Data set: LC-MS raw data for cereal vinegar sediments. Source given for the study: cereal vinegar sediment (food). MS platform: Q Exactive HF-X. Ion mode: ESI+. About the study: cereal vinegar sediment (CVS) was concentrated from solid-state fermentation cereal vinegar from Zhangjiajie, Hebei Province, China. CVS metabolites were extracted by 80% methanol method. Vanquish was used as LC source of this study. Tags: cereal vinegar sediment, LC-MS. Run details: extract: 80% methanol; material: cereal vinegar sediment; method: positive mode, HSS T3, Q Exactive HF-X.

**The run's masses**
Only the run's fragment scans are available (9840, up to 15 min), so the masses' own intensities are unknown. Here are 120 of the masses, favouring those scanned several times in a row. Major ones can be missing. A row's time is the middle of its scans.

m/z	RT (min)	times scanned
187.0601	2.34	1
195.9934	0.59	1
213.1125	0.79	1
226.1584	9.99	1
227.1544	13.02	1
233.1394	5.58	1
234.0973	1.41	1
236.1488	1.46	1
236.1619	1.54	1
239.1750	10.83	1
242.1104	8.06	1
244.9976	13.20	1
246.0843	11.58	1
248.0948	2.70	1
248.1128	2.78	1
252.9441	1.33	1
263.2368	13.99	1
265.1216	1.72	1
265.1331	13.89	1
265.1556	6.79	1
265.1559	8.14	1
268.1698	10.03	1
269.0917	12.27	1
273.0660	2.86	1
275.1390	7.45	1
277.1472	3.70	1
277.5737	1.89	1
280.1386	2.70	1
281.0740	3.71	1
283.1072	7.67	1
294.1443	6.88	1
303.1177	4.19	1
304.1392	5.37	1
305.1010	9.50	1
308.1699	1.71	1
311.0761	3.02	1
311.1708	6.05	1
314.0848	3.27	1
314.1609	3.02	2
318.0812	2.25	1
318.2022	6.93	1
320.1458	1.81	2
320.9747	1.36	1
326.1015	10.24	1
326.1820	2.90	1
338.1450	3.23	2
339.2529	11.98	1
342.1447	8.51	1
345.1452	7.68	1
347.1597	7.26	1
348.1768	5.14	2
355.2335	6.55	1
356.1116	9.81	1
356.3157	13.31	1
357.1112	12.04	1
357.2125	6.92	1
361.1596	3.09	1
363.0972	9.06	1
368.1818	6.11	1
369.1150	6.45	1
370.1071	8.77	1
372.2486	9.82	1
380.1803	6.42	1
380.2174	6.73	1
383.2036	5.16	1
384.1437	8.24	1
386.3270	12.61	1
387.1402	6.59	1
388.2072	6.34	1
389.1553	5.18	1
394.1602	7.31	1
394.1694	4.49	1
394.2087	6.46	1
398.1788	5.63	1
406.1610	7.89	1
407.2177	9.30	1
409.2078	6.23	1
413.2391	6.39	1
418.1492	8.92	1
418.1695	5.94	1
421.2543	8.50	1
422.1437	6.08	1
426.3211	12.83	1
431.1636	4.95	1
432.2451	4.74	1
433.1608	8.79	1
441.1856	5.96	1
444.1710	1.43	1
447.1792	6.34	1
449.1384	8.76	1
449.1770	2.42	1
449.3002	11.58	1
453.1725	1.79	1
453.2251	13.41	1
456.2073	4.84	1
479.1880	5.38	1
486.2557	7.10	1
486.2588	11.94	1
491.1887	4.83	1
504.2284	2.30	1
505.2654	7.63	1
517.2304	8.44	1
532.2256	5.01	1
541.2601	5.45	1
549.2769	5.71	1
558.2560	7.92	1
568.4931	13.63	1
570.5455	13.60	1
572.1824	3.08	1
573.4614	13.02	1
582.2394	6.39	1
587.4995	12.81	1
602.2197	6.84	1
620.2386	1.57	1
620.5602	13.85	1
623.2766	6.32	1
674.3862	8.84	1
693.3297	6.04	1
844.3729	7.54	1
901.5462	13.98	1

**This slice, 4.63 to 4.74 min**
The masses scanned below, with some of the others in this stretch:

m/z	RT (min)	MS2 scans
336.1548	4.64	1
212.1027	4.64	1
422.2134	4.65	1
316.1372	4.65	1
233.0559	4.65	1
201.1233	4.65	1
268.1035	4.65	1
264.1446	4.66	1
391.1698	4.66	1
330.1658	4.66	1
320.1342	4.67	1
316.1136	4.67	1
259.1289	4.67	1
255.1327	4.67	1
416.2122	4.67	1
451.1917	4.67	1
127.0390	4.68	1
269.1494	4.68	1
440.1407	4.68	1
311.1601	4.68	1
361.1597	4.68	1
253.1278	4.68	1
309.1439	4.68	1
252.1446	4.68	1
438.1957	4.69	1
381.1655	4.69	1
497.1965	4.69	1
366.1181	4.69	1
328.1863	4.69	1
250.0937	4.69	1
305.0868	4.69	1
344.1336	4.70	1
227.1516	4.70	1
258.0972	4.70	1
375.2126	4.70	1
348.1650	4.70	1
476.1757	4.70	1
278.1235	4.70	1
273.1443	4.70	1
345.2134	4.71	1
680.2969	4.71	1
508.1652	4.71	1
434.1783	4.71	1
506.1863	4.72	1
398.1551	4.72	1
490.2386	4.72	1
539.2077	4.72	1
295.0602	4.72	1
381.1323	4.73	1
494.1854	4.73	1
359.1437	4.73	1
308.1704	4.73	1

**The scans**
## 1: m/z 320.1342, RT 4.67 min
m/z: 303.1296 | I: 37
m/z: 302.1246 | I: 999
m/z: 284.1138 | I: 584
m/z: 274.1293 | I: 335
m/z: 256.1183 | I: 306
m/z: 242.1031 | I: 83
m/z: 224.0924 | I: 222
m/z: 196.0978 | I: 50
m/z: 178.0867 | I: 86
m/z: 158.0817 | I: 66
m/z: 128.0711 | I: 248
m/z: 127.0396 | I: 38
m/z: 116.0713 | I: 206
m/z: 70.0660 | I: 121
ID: Composition C13H22NO8+; not identified further. Estimated probability 1.00. Class: Carboxylic acids and derivatives.
Peaks:
  70.0660 C4H8N+
  116.0713 C5H10NO2+
  128.0711 C6H10NO2+
  158.0817 C7H12NO3+
  178.0867 C10H12NO2+
  196.0978 C10H14NO3+
  224.0924 C11H14NO4+
  242.1031 C11H16NO5+
  256.1183 C12H18NO5+
  274.1293 C12H20NO6+
  284.1138 C13H18NO6+
  302.1246 C13H20NO7+

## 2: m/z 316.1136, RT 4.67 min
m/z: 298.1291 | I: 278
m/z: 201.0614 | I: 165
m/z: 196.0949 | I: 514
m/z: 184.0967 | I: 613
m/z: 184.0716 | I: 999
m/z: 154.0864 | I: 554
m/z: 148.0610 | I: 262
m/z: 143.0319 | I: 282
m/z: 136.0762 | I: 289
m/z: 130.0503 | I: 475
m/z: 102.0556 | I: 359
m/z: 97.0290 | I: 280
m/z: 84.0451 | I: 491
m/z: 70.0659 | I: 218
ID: Mass differences fit C5H8O4 to 184.0716. Low-mass fragments fit 148.0610 C5H10NO4+, 136.0762 C8H10NO+, 130.0503 C5H8NO3+, 102.0556 C4H8NO2+, 97.0290 C5H5O2+, 84.0451 C4H6NO+, 70.0659 C4H8N+.

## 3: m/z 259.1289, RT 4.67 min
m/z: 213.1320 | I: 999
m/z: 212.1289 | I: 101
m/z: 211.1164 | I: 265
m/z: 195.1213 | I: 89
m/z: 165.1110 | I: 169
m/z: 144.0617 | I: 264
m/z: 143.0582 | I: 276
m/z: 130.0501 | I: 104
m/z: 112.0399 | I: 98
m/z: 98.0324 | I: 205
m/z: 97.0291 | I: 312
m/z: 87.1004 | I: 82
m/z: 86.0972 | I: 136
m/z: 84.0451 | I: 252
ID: Low-mass fragments fit 130.0501 C5H8NO3+, 112.0399 C5H6NO2+, 97.0291 C5H5O2+, 86.0972 C5H12N+, 84.0451 C4H6NO+.

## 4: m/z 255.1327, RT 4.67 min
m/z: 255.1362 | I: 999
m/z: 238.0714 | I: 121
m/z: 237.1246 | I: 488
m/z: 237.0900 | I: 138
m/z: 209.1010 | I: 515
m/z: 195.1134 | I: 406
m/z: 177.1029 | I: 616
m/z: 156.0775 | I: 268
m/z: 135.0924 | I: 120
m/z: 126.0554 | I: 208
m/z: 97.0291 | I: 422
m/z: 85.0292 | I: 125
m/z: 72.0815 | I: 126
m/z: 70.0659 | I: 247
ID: Best ion formula, uncertain: C12H19N2O4+. This ion alone may not settle the call. Estimated probability 0.60.
Peaks:
  70.0659 C4H8N+
  72.0815 C4H10N+
  85.0292 C4H5O2+
  97.0291 C5H5O2+
  126.0554 C6H8NO2+
  135.0924 C8H11N2+
  177.1029 C10H13N2O+
  195.1134 C10H15N2O2+
  237.1246 C12H17N2O3+
  255.1362 C12H19N2O4+ (precursor)

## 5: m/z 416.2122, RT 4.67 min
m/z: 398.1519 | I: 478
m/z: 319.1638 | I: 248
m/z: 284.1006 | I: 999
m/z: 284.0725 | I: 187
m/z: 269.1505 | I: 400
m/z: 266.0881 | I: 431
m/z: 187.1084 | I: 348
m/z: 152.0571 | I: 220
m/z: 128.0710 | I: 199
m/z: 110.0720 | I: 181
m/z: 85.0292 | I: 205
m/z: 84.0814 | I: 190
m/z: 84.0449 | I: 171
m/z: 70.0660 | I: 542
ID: Low-mass fragments fit 128.0710 C6H10NO2+, 110.0720 C5H8N3+, 85.0292 C4H5O2+, 84.0814 C5H10N+, 84.0449 C4H6NO+, 70.0660 C4H8N+.

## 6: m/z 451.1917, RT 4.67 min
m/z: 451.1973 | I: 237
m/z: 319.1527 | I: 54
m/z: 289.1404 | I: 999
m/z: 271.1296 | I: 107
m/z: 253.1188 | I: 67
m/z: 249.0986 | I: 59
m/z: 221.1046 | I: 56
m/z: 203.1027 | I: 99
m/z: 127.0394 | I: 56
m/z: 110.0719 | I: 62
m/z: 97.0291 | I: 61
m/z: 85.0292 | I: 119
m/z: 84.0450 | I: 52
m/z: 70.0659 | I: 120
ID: Best ion formula, uncertain: C18H31N2O11+. Estimated probability 0.63.
Peaks:
  70.0659 C4H8N+
  84.0450 C4H6NO+
  85.0292 C4H5O2+
  97.0291 C5H5O2+
  127.0394 C6H7O3+
  203.1027 C8H15N2O4+
  249.0986 C10H17O7+
  253.1188 C12H17N2O4+
  271.1296 C12H19N2O5+
  289.1404 C12H21N2O6+
  451.1973 C18H31N2O11+ (precursor)
Ranked candidates for C18H30N2O11 [M+H]+:
  0.07 COC1=C(N)CC(O)(COC2OC(CO)C(O)C(O)C2O)CC1=NC(C(=O)O)C(C)O
  0.07 COC1=C(N)CC(O)(COC2C(CO)OC(O)C(O)C2O)CC1=NC(C(=O)O)C(C)O
  0.86 not listed

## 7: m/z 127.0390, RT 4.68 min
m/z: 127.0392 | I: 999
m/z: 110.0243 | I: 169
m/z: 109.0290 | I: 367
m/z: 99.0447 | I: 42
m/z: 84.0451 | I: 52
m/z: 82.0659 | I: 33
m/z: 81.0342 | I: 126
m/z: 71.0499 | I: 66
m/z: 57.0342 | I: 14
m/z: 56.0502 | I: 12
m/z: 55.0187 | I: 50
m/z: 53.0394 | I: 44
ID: Composition C6H7O3+; not identified further. Possibly formed in the source. Estimated probability 1.00.
Peaks:
  53.0394 C4H5+
  55.0187 C3H3O+
  71.0499 C4H7O+
  81.0342 C5H5O+
  99.0447 C5H7O2+
  109.0290 C6H5O2+
  127.0392 C6H7O3+ (precursor)

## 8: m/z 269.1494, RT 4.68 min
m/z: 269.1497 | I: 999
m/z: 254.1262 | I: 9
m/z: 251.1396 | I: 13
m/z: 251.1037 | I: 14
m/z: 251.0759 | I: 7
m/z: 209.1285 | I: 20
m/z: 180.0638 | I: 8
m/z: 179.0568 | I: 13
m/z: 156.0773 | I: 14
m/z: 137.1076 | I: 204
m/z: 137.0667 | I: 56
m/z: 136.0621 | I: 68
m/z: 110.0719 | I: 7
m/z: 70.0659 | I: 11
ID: Best ion formula, uncertain: C13H21N2O4+. This ion alone may not settle the call. Estimated probability 0.85.
Peaks:
  70.0659 C4H8N+
  137.1076 C8H13N2+
  209.1285 C11H17N2O2+
  251.1396 C13H19N2O3+
  269.1497 C13H21N2O4+ (precursor)

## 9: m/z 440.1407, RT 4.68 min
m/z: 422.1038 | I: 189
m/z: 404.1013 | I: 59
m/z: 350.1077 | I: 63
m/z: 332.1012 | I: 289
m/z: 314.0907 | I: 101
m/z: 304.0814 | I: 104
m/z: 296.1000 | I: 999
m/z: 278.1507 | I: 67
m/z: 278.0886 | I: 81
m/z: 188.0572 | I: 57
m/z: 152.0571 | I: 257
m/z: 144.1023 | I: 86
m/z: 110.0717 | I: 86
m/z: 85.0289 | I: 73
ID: Best ion formula, uncertain: C17H22N5O9+. Estimated probability 0.75.
Peaks:
  85.0289 C4H5O2+
  110.0717 C5H8N3+
  144.1023 C7H14NO2+
  152.0571 C5H6N5O+
  278.0886 C10H16NO8+
  278.1507 C14H20N3O3+
  296.1000 C11H14N5O5+
  304.0814 C13H12N4O5+•
  314.0907 C14H12N5O4+
  332.1012 C14H14N5O5+

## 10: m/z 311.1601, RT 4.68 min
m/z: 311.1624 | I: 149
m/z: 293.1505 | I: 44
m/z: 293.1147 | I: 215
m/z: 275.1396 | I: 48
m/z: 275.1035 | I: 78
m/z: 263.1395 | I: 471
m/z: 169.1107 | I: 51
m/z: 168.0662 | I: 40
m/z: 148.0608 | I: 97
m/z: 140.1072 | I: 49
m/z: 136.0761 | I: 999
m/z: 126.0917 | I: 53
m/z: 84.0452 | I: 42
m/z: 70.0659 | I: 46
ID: Best ion formula, uncertain: C15H23N2O5+. This ion alone may not settle the call. Estimated probability 0.82.
Peaks:
  70.0659 C4H8N+
  84.0452 C4H6NO+
  126.0917 C7H12NO+
  136.0761 C8H10NO+
  140.1072 C8H14NO+
  148.0608 C5H10NO4+
  168.0662 C8H10NO3+
  263.1395 C14H19N2O3+
  275.1396 C15H19N2O3+
  293.1505 C15H21N2O4+
  311.1624 C15H23N2O5+ (precursor)

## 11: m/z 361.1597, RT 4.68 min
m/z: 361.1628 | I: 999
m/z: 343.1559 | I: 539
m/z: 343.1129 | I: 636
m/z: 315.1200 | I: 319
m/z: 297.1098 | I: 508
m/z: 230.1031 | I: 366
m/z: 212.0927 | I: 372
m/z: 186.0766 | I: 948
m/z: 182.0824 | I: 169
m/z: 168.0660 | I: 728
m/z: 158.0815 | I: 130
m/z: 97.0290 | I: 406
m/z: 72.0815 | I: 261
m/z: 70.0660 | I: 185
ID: Mass differences fit C2H6O to 315.1200, C8H13NO5 to 158.0815. Low-mass fragments fit 168.0660 C8H10NO3+, 158.0815 C7H12NO3+, 97.0290 C5H5O2+, 72.0815 C4H10N+, 70.0660 C4H8N+.

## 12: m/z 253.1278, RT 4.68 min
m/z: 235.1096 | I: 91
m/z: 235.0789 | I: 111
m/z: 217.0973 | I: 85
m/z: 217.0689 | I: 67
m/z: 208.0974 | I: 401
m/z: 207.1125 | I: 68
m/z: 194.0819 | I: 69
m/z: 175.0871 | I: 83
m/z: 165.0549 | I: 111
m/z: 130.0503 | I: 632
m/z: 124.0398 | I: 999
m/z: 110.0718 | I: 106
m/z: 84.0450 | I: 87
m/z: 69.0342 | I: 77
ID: Low-mass fragments fit 130.0503 C5H8NO3+, 110.0718 C5H8N3+, 84.0450 C4H6NO+, 69.0342 C4H5O+.

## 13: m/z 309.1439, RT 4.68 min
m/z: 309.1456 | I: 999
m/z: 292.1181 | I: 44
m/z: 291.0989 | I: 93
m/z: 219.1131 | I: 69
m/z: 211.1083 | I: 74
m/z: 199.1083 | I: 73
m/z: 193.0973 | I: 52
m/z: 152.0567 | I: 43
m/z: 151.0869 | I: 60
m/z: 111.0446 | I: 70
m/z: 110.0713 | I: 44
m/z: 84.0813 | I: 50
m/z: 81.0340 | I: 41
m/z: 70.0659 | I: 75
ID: Best ion formula, uncertain: C15H21N2O5+. The call may need more than this one scan. Estimated probability 0.72.
Peaks:
  70.0659 C4H8N+
  81.0340 C5H5O+
  84.0813 C5H10N+
  111.0446 C6H7O2+
  151.0869 C8H11N2O+
  152.0567 C4H10NO5+
  193.0973 C10H13N2O2+
  199.1083 C9H15N2O3+
  211.1083 C10H15N2O3+
  219.1131 C12H15N2O2+
  309.1456 C15H21N2O5+ (precursor)

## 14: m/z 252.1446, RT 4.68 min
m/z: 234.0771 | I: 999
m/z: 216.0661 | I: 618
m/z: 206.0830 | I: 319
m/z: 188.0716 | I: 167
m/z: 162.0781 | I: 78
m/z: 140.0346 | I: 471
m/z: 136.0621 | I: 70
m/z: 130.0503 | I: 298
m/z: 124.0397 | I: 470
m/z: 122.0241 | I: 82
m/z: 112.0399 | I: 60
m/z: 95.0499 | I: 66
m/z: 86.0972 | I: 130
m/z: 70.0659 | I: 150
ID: Best ion formula, uncertain: C10H22NO6+. This ion alone may not settle the call. Some main peaks are unassigned, so the spectrum may be mixed.

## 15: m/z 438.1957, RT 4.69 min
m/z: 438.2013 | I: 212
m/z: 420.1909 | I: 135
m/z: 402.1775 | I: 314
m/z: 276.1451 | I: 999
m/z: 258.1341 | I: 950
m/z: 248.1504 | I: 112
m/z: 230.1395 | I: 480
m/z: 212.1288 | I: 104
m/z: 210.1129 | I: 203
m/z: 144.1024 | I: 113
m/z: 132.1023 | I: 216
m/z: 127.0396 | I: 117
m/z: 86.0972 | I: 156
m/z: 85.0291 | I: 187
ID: Composition C18H32NO11+; not identified further. Estimated probability 0.96.
Peaks:
  85.0291 C4H5O2+
  86.0972 C5H12N+
  127.0396 C6H7O3+
  132.1023 C6H14NO2+
  144.1024 C7H14NO2+
  210.1129 C11H16NO3+
  212.1288 C11H18NO3+
  230.1395 C11H20NO4+
  248.1504 C11H22NO5+
  258.1341 C12H20NO5+
  276.1451 C12H22NO6+
  402.1775 C18H28NO9+
  438.2013 C18H32NO11+ (precursor)

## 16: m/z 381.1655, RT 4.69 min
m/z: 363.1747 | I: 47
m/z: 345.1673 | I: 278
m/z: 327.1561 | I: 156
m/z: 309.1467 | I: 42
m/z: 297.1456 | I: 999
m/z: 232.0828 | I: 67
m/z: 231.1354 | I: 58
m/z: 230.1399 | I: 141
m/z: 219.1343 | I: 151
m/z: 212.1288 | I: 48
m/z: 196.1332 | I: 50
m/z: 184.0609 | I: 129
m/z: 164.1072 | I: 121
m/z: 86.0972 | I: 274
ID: Tentative formulas, best first: C18H25N2O7+ 0.58. Top candidate: [M+H]+ of C18H24N2O7. Under C18H25N2O7+: assigned product ions: 327.1561 C15H23N2O6+, 309.1467 C15H21N2O5+, 297.1456 C14H21N2O5+, 232.0828 C9H14NO6+, 231.1354 C10H19N2O4+, 230.1399 C11H20NO4+, 219.1343 C9H19N2O4+, 212.1288 C11H18NO3+, 196.1332 C11H18NO2+, 184.0609 C8H10NO4+, 164.1072 C10H14NO+, 86.0972 C5H12N+.

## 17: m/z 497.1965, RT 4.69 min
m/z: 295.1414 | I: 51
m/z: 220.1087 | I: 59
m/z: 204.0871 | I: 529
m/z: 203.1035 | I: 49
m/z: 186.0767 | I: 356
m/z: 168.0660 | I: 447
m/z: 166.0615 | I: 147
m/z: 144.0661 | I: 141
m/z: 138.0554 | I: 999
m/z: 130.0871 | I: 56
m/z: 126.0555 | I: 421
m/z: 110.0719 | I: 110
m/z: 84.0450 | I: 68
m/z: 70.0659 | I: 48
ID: Putatively (NAG)(NAM)-None (C19H32N2O13, [M+H]+): CC(=O)NC1C(OC2C(CO)OC(O)C(NC(C)=O)C2OC(C)C(=O)O)OC(CO)C(O)C1O Stereochemistry is not determined.
Peaks:
  84.0450 C4H6NO+
  126.0555 C6H8NO2+
  138.0554 C7H8NO2+
  144.0661 C6H10NO3+
  168.0660 C8H10NO3+
  186.0767 C8H12NO4+
  204.0871 C8H14NO5+ HexNAc oxonium

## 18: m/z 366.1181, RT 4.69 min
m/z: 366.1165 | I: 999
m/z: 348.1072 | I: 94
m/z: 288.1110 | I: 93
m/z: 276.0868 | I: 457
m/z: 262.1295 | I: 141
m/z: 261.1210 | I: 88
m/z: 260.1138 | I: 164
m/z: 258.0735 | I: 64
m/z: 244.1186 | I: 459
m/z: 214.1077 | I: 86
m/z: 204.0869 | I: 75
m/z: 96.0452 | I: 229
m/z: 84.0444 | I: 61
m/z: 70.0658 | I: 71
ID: Low-mass fragments fit 96.0452 C5H6NO+, 84.0444 C4H6NO+, 70.0658 C4H8N+.

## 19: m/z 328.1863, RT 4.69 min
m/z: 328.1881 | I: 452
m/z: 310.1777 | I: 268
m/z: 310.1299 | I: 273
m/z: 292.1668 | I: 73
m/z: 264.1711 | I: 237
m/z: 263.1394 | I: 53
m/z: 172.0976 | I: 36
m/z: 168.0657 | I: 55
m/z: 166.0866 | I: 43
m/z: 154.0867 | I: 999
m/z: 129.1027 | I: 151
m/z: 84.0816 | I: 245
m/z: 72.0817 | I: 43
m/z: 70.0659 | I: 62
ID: Best ion formula, uncertain: C15H26N3O5+. Estimated probability 0.84.
Peaks:
  70.0659 C4H8N+
  72.0817 C4H10N+
  84.0816 C5H10N+
  129.1027 C6H13N2O+
  154.0867 C8H12NO2+
  166.0866 C9H12NO2+
  168.0657 C8H10NO3+
  263.1394 C14H19N2O3+
  264.1711 C14H22N3O2+
  292.1668 C15H22N3O3+
  310.1777 C15H24N3O4+
  328.1881 C15H26N3O5+ (precursor)

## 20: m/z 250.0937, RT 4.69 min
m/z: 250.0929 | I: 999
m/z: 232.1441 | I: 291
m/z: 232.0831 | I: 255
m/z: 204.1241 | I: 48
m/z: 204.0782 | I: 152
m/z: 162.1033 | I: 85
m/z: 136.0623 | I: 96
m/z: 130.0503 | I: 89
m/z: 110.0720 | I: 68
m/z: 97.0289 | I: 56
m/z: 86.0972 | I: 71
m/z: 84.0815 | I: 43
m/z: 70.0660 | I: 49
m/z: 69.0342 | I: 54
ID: Mass differences fit H2O to 232.0831. Low-mass fragments fit 136.0623 C5H6N5+, 130.0503 C5H8NO3+, 110.0720 C5H8N3+, 97.0289 C5H5O2+, 86.0972 C5H12N+, 84.0815 C5H10N+, 70.0660 C4H8N+, 69.0342 C4H5O+.

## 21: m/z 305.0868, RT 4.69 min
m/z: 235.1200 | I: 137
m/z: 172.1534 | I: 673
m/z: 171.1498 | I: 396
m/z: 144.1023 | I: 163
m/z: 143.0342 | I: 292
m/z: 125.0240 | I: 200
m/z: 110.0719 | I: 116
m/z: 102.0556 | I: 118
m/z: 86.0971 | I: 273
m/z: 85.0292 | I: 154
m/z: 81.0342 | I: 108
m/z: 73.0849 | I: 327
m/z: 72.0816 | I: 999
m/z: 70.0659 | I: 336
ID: Mass differences fit C6H10O5 to 143.0342, C6H12O6 to 125.0240. Low-mass fragments fit 125.0240 C6H5O3+, 110.0719 C5H8N3+, 102.0556 C4H8NO2+, 86.0971 C5H12N+, 85.0292 C4H5O2+, 81.0342 C5H5O+, 72.0816 C4H10N+, 70.0659 C4H8N+.

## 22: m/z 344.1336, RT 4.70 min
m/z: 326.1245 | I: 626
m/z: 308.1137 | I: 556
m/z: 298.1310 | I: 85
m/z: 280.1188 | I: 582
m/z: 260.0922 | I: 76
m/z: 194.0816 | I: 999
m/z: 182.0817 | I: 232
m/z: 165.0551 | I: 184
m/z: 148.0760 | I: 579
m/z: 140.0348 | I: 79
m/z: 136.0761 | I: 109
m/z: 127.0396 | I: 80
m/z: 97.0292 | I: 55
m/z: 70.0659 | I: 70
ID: Composition C15H22NO8+; not identified further. Estimated probability 1.00. Class: Carboxylic acids and derivatives.
Peaks:
  70.0659 C4H8N+
  97.0292 C5H5O2+
  127.0396 C6H7O3+
  136.0761 C8H10NO+
  140.0348 C6H6NO3+
  148.0760 C9H10NO+
  165.0551 C9H9O3+
  182.0817 C9H12NO3+
  194.0816 C10H12NO3+
  260.0922 C14H14NO4+
  280.1188 C14H18NO5+
  308.1137 C15H18NO6+
  326.1245 C15H20NO7+

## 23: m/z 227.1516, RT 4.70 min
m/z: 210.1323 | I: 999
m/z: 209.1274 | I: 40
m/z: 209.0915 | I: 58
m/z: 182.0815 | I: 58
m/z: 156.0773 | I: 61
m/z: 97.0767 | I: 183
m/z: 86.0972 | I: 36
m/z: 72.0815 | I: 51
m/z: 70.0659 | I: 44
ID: Low-mass fragments fit 156.0773 C6H10N3O2+, 97.0767 C5H9N2+, 72.0815 C4H10N+.

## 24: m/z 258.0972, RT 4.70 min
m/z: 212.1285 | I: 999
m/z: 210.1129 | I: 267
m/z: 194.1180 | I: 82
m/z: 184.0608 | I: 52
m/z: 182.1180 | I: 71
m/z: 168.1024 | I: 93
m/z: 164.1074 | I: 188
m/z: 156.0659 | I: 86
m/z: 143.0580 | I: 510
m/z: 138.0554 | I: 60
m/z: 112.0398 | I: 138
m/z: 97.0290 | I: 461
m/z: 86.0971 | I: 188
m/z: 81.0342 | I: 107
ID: Best ion formula, uncertain: C11H16NO6+. This ion alone may not settle the call. Estimated probability 0.73.
Peaks:
  81.0342 C5H5O+
  86.0971 C5H12N+
  97.0290 C5H5O2+
  112.0398 C5H6NO2+
  138.0554 C7H8NO2+
  156.0659 C7H10NO3+
  168.1024 C9H14NO2+
  184.0608 C8H10NO4+

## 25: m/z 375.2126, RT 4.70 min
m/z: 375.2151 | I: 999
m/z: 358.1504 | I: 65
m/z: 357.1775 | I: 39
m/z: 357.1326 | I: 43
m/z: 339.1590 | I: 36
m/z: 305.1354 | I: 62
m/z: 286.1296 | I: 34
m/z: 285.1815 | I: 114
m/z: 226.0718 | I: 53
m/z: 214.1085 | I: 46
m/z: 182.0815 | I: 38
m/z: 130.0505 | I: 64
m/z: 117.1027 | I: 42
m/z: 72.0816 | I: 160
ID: Low-mass fragments fit 130.0505 C5H8NO3+, 117.1027 C5H13N2O+, 72.0816 C4H10N+.

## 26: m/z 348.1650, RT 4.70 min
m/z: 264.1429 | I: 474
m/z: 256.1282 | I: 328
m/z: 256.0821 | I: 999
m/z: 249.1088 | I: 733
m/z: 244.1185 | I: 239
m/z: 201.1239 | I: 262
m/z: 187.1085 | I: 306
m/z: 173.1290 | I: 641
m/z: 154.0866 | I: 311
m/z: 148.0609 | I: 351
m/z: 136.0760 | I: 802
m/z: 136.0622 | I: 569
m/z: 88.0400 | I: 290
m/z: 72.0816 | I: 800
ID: Best ion formula, uncertain: C15H26NO8+.

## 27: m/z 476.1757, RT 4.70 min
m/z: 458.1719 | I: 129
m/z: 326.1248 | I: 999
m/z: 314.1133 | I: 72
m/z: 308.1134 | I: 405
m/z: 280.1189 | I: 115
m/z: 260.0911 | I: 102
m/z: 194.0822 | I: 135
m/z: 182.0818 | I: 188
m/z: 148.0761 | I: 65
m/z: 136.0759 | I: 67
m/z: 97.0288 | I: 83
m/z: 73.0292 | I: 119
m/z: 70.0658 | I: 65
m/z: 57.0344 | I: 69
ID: Composition C20H30NO12+; not identified further. Estimated probability 1.00. Class: Carboxylic acids and derivatives.
Peaks:
  57.0344 C3H5O+
  70.0658 C4H8N+
  73.0292 C3H5O2+
  97.0288 C5H5O2+
  136.0759 C8H10NO+
  148.0761 C9H10NO+
  182.0818 C9H12NO3+
  194.0822 C10H12NO3+
  260.0911 C11H16O7+•
  280.1189 C14H18NO5+
  308.1134 C15H18NO6+
  326.1248 C15H20NO7+

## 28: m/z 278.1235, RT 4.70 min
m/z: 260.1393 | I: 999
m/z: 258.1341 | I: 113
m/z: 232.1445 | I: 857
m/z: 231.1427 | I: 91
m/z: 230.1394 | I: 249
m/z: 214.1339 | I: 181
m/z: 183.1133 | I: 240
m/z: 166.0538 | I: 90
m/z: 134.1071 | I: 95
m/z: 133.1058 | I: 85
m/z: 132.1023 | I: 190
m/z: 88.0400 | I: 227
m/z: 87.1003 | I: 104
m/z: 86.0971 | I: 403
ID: Best ion formula, uncertain: C11H20NO7+. Some main peaks are unassigned, so the spectrum may be mixed.

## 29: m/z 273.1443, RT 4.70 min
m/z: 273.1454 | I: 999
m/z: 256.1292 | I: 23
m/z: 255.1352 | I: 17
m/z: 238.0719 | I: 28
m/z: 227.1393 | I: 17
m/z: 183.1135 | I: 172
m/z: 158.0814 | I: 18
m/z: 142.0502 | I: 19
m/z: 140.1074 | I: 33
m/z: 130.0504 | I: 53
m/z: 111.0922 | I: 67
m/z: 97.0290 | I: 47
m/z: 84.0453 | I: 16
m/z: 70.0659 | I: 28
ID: Composition C12H21N2O5+; not identified further. Estimated probability 0.98.
Peaks:
  70.0659 C4H8N+
  84.0453 C4H6NO+
  97.0290 C5H5O2+
  111.0922 C6H11N2+
  130.0504 C5H8NO3+
  140.1074 C8H14NO+
  142.0502 C6H8NO3+
  158.0814 C7H12NO3+
  183.1135 C9H15N2O2+
  227.1393 C11H19N2O3+
  255.1352 C12H19N2O4+
  273.1454 C12H21N2O5+ (precursor)

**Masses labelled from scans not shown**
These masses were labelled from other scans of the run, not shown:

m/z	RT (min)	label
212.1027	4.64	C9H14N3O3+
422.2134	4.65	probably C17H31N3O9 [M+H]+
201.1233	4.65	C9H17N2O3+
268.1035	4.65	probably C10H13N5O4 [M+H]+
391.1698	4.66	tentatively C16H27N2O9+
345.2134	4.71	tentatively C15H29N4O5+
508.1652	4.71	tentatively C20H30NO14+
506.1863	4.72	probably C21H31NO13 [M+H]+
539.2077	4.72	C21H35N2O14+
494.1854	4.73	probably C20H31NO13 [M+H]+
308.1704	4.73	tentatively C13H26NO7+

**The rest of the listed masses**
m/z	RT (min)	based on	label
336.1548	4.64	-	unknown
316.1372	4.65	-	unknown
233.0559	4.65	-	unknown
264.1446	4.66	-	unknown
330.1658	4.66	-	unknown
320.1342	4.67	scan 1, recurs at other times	C13H22NO8+ (perhaps background, or a peak's tail)
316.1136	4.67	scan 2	unknown
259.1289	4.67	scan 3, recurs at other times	unknown (perhaps background, or a peak's tail)
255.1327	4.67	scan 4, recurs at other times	tentatively C12H19N2O4+ (perhaps background, or a peak's tail)
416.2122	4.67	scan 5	unknown
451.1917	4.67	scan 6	tentatively C18H31N2O11+
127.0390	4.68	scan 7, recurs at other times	C6H7O3+ (perhaps background, or a peak's tail)
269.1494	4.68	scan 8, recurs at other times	tentatively C13H21N2O4+ (perhaps background, or a peak's tail)
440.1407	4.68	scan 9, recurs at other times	tentatively C17H22N5O9+ (perhaps background, or a peak's tail)
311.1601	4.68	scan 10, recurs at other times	tentatively C15H23N2O5+ (perhaps background, or a peak's tail)
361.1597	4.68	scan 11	unknown
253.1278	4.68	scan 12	unknown
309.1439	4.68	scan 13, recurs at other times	tentatively C15H21N2O5+ (perhaps background, or a peak's tail)
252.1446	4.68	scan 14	tentatively C10H22NO6+ (the spectrum may be mixed)
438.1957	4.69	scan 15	C18H32NO11+
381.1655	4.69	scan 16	unknown
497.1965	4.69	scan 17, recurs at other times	putatively (NAG)(NAM)-None, C19H32N2O13 [M+H]+ (perhaps background, or a peak's tail)
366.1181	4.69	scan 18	unknown
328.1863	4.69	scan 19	tentatively C15H26N3O5+
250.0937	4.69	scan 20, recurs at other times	unknown (perhaps background, or a peak's tail)
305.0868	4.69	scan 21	unknown
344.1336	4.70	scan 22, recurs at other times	C15H22NO8+ (perhaps background, or a peak's tail)
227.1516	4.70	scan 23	unknown
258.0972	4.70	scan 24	tentatively C11H16NO6+
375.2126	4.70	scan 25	unknown
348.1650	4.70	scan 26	tentatively C15H26NO8+
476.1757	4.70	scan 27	C20H30NO12+
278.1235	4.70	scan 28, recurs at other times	tentatively C11H20NO7+ (the spectrum may be mixed) (perhaps background, or a peak's tail)
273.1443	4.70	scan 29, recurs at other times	C12H21N2O5+ (perhaps background, or a peak's tail)
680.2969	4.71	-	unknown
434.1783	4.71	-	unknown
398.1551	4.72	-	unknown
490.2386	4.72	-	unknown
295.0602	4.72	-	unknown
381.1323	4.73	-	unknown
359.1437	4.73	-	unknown